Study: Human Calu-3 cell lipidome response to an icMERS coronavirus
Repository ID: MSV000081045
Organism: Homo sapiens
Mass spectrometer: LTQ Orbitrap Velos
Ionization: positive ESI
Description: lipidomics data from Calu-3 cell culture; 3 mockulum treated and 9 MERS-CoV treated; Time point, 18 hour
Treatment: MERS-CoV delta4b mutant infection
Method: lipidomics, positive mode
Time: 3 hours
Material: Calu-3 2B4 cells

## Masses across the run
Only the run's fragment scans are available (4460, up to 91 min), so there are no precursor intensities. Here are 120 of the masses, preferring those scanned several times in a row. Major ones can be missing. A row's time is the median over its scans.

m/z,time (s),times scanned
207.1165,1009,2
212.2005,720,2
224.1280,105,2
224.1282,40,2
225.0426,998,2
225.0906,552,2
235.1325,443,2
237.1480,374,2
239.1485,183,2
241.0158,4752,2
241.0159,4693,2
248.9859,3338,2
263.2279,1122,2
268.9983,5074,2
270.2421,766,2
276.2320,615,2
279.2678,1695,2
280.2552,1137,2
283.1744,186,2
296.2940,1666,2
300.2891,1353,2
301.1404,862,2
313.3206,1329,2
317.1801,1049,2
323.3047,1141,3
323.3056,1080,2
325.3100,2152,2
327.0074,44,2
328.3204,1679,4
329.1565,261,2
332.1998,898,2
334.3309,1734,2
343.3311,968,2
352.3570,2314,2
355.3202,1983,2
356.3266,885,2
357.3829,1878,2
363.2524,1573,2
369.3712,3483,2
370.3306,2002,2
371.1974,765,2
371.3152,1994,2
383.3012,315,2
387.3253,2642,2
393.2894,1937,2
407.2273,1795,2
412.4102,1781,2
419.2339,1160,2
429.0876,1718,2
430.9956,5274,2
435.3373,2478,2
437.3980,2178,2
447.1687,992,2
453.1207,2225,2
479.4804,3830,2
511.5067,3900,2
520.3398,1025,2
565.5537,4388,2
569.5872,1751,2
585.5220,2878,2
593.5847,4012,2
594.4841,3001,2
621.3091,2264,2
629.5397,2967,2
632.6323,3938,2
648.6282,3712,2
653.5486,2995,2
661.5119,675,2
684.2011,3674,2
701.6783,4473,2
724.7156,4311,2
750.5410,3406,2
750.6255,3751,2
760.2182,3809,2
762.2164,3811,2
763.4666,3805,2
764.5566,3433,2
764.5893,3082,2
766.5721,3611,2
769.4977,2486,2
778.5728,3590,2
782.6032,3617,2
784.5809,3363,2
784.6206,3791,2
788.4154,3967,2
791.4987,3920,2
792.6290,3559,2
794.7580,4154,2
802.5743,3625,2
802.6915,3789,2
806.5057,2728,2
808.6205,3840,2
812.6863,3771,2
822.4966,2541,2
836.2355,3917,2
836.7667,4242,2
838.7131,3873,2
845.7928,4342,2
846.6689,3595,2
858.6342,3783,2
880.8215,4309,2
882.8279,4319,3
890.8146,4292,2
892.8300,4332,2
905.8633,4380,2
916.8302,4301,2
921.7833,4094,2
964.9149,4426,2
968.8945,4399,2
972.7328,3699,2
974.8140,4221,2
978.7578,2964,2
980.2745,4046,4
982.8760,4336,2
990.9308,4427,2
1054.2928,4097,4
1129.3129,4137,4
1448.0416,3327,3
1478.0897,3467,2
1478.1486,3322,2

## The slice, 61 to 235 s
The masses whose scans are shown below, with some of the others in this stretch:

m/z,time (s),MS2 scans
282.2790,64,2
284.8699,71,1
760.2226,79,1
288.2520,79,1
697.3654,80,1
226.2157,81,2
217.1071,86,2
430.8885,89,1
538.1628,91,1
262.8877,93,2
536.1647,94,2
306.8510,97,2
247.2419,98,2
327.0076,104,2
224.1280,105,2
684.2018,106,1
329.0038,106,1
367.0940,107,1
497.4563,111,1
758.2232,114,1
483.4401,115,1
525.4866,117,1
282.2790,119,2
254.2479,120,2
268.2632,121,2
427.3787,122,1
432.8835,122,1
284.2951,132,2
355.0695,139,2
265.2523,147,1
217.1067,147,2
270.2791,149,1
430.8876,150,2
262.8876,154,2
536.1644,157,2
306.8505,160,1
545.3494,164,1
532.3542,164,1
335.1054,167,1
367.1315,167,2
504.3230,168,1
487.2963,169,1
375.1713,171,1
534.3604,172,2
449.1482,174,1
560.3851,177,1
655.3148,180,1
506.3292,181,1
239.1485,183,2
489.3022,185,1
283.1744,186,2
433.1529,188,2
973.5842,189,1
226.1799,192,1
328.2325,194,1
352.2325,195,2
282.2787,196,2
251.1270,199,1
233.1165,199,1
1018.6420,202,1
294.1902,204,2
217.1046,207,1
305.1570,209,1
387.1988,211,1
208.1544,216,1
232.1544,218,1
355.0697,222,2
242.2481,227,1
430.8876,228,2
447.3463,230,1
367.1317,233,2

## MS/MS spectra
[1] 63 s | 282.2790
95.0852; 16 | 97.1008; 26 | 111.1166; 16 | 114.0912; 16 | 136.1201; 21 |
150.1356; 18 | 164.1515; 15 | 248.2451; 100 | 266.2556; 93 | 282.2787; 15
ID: The ion is C18H36NO+. Much of the strong signal is not assigned to this ion.

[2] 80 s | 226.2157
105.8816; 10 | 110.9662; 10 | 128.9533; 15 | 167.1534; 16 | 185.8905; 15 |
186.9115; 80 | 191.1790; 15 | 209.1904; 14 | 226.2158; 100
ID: Tentative composition C14H28NO+. The call may need more than this one scan.

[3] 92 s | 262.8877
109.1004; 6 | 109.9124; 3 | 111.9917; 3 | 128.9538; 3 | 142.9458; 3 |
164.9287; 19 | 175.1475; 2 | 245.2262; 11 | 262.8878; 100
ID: Likely inorganic or metal-containing ion. Estimated probability 0.80.

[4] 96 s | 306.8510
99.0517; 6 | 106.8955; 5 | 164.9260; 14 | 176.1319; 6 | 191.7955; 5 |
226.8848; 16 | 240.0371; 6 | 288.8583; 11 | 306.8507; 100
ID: Likely inorganic or metal-containing ion. A better scan would help confirm this. Estimated probability 0.78.

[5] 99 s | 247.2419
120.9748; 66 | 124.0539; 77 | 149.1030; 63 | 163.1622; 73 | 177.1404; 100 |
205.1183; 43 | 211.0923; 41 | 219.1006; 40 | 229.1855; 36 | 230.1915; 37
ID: Unknown.

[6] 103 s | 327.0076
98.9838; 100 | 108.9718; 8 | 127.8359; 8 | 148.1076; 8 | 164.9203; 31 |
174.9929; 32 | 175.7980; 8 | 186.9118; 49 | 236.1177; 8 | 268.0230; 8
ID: Tentative composition C9H19Cl3O4P+.

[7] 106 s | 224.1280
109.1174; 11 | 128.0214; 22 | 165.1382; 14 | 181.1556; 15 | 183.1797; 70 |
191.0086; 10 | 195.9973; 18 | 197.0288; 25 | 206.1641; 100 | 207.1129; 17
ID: Tentative composition C12H18NO3+. A better scan would help confirm this. Much of the strong signal is not assigned to this ion.

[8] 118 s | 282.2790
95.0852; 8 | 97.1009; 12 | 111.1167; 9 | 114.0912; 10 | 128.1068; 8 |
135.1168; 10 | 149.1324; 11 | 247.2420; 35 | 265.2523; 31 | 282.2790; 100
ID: A weak lead: FA 18:1 amide, C18H35NO, [M+H]+. Estimated probability 0.61.
Peak assignments:
  282.2790 C18H36NO+ precursor
  265.2523 C18H33O+ (loss of NH3)
  247.2420 C18H31+ (loss of H2O + NH3)
  149.1324 C11H17+
  135.1168 C10H15+
  128.1068 C7H14NO+ (loss of C11H22)
  114.0912 C6H12NO+ (loss of C12H24)
  111.1167 C8H15+ (loss of C10H21NO)
  97.1009 C7H13+ (loss of C11H23NO)
  95.0852 C7H11+ (loss of C11H25NO)

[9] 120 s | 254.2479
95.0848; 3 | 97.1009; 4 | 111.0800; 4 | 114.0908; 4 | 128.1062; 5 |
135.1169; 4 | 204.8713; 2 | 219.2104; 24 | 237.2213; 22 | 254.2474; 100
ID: C16H32NO+; most likely C16H31NO as [M+H]+. No structure assigned. Estimated probability 0.83. Likely class: Fatty Acyls.
Peak assignments:
  254.2474 C16H32NO+ precursor
  237.2213 C16H29O+ (loss of NH3)
  219.2104 C16H27+ (loss of H2O + NH3)
  135.1169 C10H15+
  128.1062 C7H14NO+ (loss of C9H18)
  114.0908 C6H12NO+ (loss of C10H20)
  111.0800 C7H11O+ (loss of C9H21N)
  97.1009 C7H13+ (loss of C9H19NO)
  95.0848 C7H11+ (loss of C9H21NO)

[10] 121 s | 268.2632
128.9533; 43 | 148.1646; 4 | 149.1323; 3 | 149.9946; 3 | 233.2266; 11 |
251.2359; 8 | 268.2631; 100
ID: Tentative composition C17H34NO+.

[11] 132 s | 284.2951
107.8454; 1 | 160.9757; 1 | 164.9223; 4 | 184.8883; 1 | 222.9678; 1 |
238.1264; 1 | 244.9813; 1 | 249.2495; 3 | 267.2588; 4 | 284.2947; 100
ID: Tentative composition C18H38NO+. A better scan would help confirm this.

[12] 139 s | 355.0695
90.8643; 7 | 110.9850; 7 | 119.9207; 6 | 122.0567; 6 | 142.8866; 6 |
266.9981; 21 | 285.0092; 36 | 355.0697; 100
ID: Likely siloxane background ion. A better scan would help confirm this. Estimated probability 0.93.

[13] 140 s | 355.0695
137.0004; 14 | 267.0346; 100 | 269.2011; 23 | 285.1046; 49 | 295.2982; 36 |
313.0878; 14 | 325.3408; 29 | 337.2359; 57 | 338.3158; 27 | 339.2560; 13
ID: Likely siloxane background ion. A better scan would help confirm this. Estimated probability 0.93.

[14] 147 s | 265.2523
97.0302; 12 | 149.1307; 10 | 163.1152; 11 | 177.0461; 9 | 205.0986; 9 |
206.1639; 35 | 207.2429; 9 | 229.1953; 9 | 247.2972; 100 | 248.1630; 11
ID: The ion is C18H33O+. A better scan would help confirm this. Much of the strong signal is not assigned to this ion.

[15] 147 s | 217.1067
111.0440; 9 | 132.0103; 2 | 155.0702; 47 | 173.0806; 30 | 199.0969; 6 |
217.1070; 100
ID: Tentative composition C10H17O5+. The call may need more than this one scan. Estimated probability 0.70.
Structure candidates, most likely first:
  9% bis(2-hydroxyethyl) hexanedioate, O=C(CCCCC(=O)OCCO)OCCO as [M+H-H2O]+
  9% Lactone G (AA-DEG), O=C1CCCCC(=O)OCCOCCO1 as [M+H]+
  6% 6-[2-(2-hydroxyethoxy)ethoxy]-6-oxohexanoic acid, O=C(O)CCCCC(=O)OCCOCCO as [M+H-H2O]+
  76% not listed
Peak assignments:
  217.1070 C10H17O5+ precursor
  199.0969 C10H15O4+ (loss of H2O)
  173.0806 C8H13O4+ (loss of C2H4O)
  155.0702 C8H11O3+ (loss of C2H6O2)
  111.0440 C6H7O2+ (loss of C4H10O3)

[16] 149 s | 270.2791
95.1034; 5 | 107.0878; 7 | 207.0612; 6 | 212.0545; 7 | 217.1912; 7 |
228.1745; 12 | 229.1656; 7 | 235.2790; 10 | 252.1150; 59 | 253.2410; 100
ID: Tentative composition C17H36NO+.

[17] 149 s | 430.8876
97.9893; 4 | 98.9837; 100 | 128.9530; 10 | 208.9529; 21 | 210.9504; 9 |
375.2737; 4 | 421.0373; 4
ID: Likely inorganic or metal-containing ion. Estimated probability 0.80.

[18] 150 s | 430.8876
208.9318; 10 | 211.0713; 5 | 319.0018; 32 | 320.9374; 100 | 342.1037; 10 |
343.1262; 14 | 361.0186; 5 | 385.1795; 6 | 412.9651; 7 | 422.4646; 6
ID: Likely inorganic or metal-containing ion. A better scan would help confirm this. Estimated probability 0.78.

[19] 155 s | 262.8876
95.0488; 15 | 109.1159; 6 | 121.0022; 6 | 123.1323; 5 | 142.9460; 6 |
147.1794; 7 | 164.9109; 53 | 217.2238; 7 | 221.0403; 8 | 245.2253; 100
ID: Likely inorganic or metal-containing ion. A better scan would help confirm this. Estimated probability 0.78.

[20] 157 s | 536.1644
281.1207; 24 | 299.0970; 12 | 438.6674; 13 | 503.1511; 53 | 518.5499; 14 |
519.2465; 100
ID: Likely siloxane background ion. A better scan would help confirm this. Estimated probability 0.93.

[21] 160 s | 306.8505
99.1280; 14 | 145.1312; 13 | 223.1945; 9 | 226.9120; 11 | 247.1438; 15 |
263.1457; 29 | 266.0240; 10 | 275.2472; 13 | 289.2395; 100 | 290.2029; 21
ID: Likely inorganic or metal-containing ion. A better scan would help confirm this. Estimated probability 0.78.

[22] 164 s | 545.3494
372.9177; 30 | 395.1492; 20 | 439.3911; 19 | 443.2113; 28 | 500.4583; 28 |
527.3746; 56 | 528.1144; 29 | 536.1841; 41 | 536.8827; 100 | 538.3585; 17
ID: Tentative composition C31H50N2O4P+. This ion alone may not settle the call. Much of the strong signal is not assigned to this ion.

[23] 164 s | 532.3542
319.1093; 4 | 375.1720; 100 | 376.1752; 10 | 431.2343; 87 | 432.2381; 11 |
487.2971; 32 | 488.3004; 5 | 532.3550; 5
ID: Ranked ion formulas (unconfirmed): C31H51NO4P+ 0.19. Mass differences fit C2H7N to 487.2971.

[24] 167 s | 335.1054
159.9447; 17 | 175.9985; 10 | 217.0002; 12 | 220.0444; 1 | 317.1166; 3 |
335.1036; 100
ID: Tentative composition C16H19N2O4S+. A better scan would help confirm this.

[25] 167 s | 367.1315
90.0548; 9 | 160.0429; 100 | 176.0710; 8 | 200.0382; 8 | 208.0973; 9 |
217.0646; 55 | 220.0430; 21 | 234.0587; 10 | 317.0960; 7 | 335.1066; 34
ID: Likely COC(=O)C(NC(=O)Cc1ccccc1)C1NC(C(=O)O)C(C)(C)S1 (C17H22N2O5S, [M+H]+). Estimated probability 0.72. Likely class: Carboxylic acids and derivatives.
Structure candidates for C17H22N2O5S [M+H]+, most likely first:
  72% COC(=O)C(NC(=O)Cc1ccccc1)C1NC(C(=O)O)C(C)(C)S1
  28% not listed
Peak assignments:
  335.1066 C16H19N2O4S+ (loss of CH4O)
  317.0960 C16H17N2O3S+
  234.0587 C12H12NO2S+ (loss of C5H11NO3)
  220.0430 C11H10NO2S+ (loss of C6H13NO3)
  208.0973 C11H14NO3+ (loss of C6H9NO2S)
  200.0382 C8H10NO3S+ (loss of C9H13NO2)
  176.0710 C10H10NO2+ (loss of C7H13NO3S)
  160.0429 C6H10NO2S+
  90.0548 C3H8NO2+

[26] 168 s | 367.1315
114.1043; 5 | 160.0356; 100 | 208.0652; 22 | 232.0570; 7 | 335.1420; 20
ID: Tentatively COC(=O)C(NC(=O)Cc1ccccc1)C1NC(C(=O)O)C(C)(C)S1 (C17H22N2O5S, [M+H]+). A better scan would help confirm this. Estimated probability 0.67.
Structure candidates for C17H22N2O5S [M+H]+, most likely first:
  67% COC(=O)C(NC(=O)Cc1ccccc1)C1NC(C(=O)O)C(C)(C)S1
  33% not listed

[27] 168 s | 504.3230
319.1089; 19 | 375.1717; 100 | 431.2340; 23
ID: C29H47NO4P+; most likely C29H43O4P as [M+NH4]+. No structure assigned. Estimated probability 0.74.
Structure candidates for C29H43O4P [M+NH4]+, most likely first:
  37% CC(C)(C)c1cc2c(c(C(C)(C)C)c1)OP(=O)(O)Oc1c(cc(C(C)(C)C)cc1C(C)(C)C)C2
  63% not listed
Peak assignments:
  431.2340 C25H36O4P+ (loss of C4H11N)
  375.1717 C21H28O4P+ (loss of C8H19N)
  319.1089 C17H20O4P+ (loss of C12H27N)

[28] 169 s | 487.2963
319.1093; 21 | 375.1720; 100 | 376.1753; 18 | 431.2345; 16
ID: Tentatively CC(C)(C)c1cc2c(c(C(C)(C)C)c1)OP(=O)(O)Oc1c(cc(C(C)(C)C)cc1C(C)(C)C)C2 (C29H43O4P, [M+H]+). Estimated probability 0.52. Likely class: Organic phosphoric acids and derivatives.
Structure candidates for C29H43O4P [M+H]+, most likely first:
  52% CC(C)(C)c1cc2c(c(C(C)(C)C)c1)OP(=O)(O)Oc1c(cc(C(C)(C)C)cc1C(C)(C)C)C2
  4% CC(C)(C)c1ccc2c(C(C)(C)C)c1Cc1c(C(C)(C)C)ccc(c1C(C)(C)C)OP(=O)(O)O2
  4% COP1(=O)Oc2c(cc(C(C)(C)C)cc2C(C)(C)C)-c2cc(C(C)(C)C)cc(C(C)(C)C)c2O1
  4% CC(C)(C)c1cc2c(c(C(C)(C)C)c1)Cc1c(cc(C(C)(C)C)cc1C(C)(C)C)OP(=O)(O)O2
  36% not listed
Peak assignments:
  431.2345 C25H36O4P+ (loss of C4H8)
  375.1720 C21H28O4P+ (loss of C8H16)
  319.1093 C17H20O4P+ (loss of C12H24)

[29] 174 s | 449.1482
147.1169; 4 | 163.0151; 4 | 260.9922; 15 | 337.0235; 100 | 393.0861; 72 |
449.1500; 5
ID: Tentatively CC(C)(C)c1ccc(OP2(=O)OCC3(COP(=O)(O)OC3)CO2)c(C(C)(C)C)c1 (C19H30O8P2, [M+H]+). Estimated probability 0.52.
Structure candidates for C19H30O8P2 [M+H]+, most likely first:
  52% CC(C)(C)c1ccc(OP2(=O)OCC3(COP(=O)(O)OC3)CO2)c(C(C)(C)C)c1
  48% not listed
Peak assignments:
  449.1500 C19H31O8P2+ precursor
  393.0861 C15H23O8P2+ (loss of C4H8)
  337.0235 C11H15O8P2+ (loss of C8H16)
  260.9922 C5H11O8P2+ (loss of C14H20)
  163.0151 C5H8O4P+
  147.1169 C11H15+

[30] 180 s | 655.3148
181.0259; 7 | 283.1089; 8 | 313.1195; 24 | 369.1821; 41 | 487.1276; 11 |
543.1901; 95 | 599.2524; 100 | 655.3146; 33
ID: Ranked ion formulas (unconfirmed): C40H44N2NaO5+ 0.19. Mass differences fit C4H8 to 599.2524.

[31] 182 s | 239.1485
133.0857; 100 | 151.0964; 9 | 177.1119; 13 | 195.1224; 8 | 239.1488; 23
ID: Tentatively pentaethylene glycol, OCCOCCOCCOCCOCCO (C10H22O6, [M+H]+). Estimated probability 0.68. Likely class: Organooxygen compounds.
Structure candidates for C10H22O6 [M+H]+, most likely first:
  68% pentaethylene glycol, OCCOCCOCCOCCOCCO
  32% not listed
Peak assignments:
  239.1488 C10H23O6+ precursor
  195.1224 C8H19O5+ (loss of C2H4O)
  177.1119 C8H17O4+ (loss of C2H6O2)
  151.0964 C6H15O4+ (loss of C4H8O2)
  133.0857 C6H13O3+ (loss of C4H10O3)

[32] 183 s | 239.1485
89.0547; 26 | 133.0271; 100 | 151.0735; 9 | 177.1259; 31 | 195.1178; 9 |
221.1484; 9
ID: The ion is C10H23O6+. A better scan would help confirm this. Much of the strong signal is not assigned to this ion.

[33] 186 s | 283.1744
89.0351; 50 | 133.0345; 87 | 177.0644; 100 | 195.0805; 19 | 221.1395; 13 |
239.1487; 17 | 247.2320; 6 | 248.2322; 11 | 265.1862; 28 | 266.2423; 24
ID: The ion is C12H27O7+. A better scan would help confirm this. Much of the strong signal is not assigned to this ion.

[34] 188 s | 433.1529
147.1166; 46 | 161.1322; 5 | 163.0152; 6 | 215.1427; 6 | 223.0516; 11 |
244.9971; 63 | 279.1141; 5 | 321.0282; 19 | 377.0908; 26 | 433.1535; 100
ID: Mass differences fit C4H8 to 377.0908. Small ions: 161.1322 C12H17+, 147.1166 C11H15+.

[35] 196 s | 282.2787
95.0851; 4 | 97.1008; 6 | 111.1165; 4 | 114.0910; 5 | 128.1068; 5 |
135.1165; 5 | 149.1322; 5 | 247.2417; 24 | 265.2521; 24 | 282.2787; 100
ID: A weak lead: FA 18:1 amide, C18H35NO, [M+H]+. Estimated probability 0.61.
Peak assignments:
  282.2787 C18H36NO+ precursor
  265.2521 C18H33O+ (loss of NH3)
  247.2417 C18H31+ (loss of H2O + NH3)
  149.1322 C11H17+
  135.1165 C10H15+
  128.1068 C7H14NO+ (loss of C11H22)
  114.0910 C6H12NO+ (loss of C12H24)
  111.1165 C8H15+ (loss of C10H21NO)
  97.1008 C7H13+ (loss of C11H23NO)
  95.0851 C7H11+ (loss of C11H25NO)

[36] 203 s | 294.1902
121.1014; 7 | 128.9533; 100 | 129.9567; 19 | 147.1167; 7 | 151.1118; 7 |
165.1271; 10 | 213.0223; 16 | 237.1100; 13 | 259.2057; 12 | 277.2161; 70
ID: Tentative composition C13H28NO6+. A better scan would help confirm this. Much of the strong signal is not assigned to this ion.

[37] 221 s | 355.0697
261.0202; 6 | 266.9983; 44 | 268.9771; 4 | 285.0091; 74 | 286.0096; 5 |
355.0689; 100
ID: Likely siloxane background ion. Estimated probability 0.95.

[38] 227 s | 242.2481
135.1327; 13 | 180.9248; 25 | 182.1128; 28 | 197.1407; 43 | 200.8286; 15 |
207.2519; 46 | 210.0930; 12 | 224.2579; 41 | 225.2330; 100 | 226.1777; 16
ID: No confident match or formula.

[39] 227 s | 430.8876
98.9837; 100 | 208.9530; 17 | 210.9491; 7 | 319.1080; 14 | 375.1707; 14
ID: Likely inorganic or metal-containing ion. A better scan would help confirm this. Estimated probability 0.78.

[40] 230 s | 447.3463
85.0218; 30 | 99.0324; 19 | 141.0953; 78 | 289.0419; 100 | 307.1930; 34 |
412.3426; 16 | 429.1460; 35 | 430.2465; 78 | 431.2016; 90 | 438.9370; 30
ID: Tentative composition C28H47O4+. Much of the strong signal is not assigned to this ion.

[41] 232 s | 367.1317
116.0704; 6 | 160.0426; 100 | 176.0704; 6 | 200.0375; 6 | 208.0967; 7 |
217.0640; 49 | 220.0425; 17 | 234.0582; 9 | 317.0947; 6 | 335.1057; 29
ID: Likely COC(=O)C(NC(=O)Cc1ccccc1)C1NC(C(=O)O)C(C)(C)S1 (C17H22N2O5S, [M+H]+). Estimated probability 0.72. Likely class: Carboxylic acids and derivatives.
Structure candidates for C17H22N2O5S [M+H]+, most likely first:
  72% COC(=O)C(NC(=O)Cc1ccccc1)C1NC(C(=O)O)C(C)(C)S1
  28% not listed
Peak assignments:
  335.1057 C16H19N2O4S+ (loss of CH4O)
  317.0947 C16H17N2O3S+
  234.0582 C12H12NO2S+ (loss of C5H11NO3)
  220.0425 C11H10NO2S+ (loss of C6H13NO3)
  208.0967 C11H14NO3+ (loss of C6H9NO2S)
  200.0375 C8H10NO3S+ (loss of C9H13NO2)
  176.0704 C10H10NO2+ (loss of C7H13NO3S)
  160.0426 C6H10NO2S+
  116.0704 C5H10NO2+

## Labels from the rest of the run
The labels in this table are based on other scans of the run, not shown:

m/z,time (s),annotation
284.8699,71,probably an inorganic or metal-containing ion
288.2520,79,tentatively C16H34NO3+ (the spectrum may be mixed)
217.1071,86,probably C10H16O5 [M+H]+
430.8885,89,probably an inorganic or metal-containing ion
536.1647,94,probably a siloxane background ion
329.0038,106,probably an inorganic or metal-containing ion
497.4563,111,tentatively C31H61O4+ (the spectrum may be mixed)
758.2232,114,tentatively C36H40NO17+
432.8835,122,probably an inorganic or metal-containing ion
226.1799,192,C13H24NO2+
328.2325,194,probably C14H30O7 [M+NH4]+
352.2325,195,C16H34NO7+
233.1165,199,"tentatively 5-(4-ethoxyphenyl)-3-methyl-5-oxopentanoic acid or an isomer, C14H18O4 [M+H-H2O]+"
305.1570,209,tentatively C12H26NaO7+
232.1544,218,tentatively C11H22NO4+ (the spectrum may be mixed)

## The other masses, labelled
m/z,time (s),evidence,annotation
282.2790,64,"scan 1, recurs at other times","probably C18H36NO+ (the spectrum may be mixed) (perhaps background, or a peak's tail)"
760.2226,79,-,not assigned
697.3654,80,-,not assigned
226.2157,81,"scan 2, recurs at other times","tentatively C14H28NO+ (perhaps background, or a peak's tail)"
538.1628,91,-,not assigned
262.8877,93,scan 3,probably an inorganic or metal-containing ion
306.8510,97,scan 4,probably an inorganic or metal-containing ion
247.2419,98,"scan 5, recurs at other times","not assigned (perhaps background, or a peak's tail)"
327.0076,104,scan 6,tentatively C9H19Cl3O4P+
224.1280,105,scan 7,tentatively C12H18NO3+ (the spectrum may be mixed)
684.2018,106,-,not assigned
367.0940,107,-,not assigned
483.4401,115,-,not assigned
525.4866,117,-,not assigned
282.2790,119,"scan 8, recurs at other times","tentatively FA 18:1 amide, C18H35NO [M+H]+, usually a lab contaminant (perhaps background, or a peak's tail)"
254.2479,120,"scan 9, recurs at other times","probably C16H31NO [M+H]+ (perhaps background, or a peak's tail)"
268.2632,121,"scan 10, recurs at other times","tentatively C17H34NO+ (perhaps background, or a peak's tail)"
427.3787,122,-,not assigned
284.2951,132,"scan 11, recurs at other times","tentatively C18H38NO+ (perhaps background, or a peak's tail)"
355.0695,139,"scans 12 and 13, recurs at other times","probably a siloxane background ion (perhaps background, or a peak's tail)"
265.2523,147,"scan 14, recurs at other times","probably C18H33O+ (the spectrum may be mixed) (perhaps background, or a peak's tail)"
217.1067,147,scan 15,tentatively C10H17O5+
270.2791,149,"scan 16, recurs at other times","tentatively C17H36NO+ (perhaps background, or a peak's tail)"
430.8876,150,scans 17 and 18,probably an inorganic or metal-containing ion
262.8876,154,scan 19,probably an inorganic or metal-containing ion
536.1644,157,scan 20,probably a siloxane background ion
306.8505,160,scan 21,probably an inorganic or metal-containing ion
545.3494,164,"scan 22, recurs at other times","tentatively C31H50N2O4P+ (the spectrum may be mixed) (perhaps background, or a peak's tail)"
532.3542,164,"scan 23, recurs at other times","not assigned (perhaps background, or a peak's tail)"
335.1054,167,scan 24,tentatively C16H19N2O4S+
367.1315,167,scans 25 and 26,"likely COC(=O)C(NC(=O)Cc1ccccc1)C1NC(C(=O)O)C(C)(C)S1, C17H22N2O5S [M+H]+"
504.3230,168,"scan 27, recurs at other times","probably C29H43O4P [M+NH4]+ (perhaps background, or a peak's tail)"
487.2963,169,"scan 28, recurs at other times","tentatively CC(C)(C)c1cc2c(c(C(C)(C)C)c1)OP(=O)(O)Oc1c(cc(C(C)(C)C)cc1C(C)(C)C)C2, C29H43O4P [M+H]+, usually a lab contaminant (perhaps background, or a peak's tail)"
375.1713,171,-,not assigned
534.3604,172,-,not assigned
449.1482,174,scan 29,"tentatively CC(C)(C)c1ccc(OP2(=O)OCC3(COP(=O)(O)OC3)CO2)c(C(C)(C)C)c1, C19H30O8P2 [M+H]+, usually a lab contaminant"
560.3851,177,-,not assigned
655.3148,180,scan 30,not assigned
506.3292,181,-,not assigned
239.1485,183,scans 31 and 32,"tentatively pentaethylene glycol, C10H22O6 [M+H]+, usually a lab contaminant"
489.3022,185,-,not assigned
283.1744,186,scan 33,probably C12H27O7+ (the spectrum may be mixed)
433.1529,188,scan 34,not assigned
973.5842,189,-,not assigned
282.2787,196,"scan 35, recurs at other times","tentatively FA 18:1 amide, C18H35NO [M+H]+, usually a lab contaminant (perhaps background, or a peak's tail)"
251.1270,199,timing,probably [M+H]+ of the molecule that gives 233.1165 (C14H18O4)
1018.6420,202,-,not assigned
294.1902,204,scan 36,tentatively C13H28NO6+ (the spectrum may be mixed)
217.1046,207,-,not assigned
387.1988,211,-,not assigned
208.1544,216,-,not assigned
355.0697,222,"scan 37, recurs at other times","probably a siloxane background ion (perhaps background, or a peak's tail)"
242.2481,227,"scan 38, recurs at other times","not assigned (perhaps background, or a peak's tail)"
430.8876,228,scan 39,probably an inorganic or metal-containing ion
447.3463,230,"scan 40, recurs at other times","tentatively C28H47O4+ (the spectrum may be mixed) (perhaps background, or a peak's tail)"
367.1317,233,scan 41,"likely COC(=O)C(NC(=O)Cc1ccccc1)C1NC(C(=O)O)C(C)(C)S1, C17H22N2O5S [M+H]+"

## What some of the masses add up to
- At 199 s, 2 masses probably come from one molecule, tentatively 5-(4-ethoxyphenyl)-3-methyl-5-oxopentanoic acid or an isomer (C14H18O4): 233.1165 [M+H-H2O]+ and 251.1270 [M+H]+.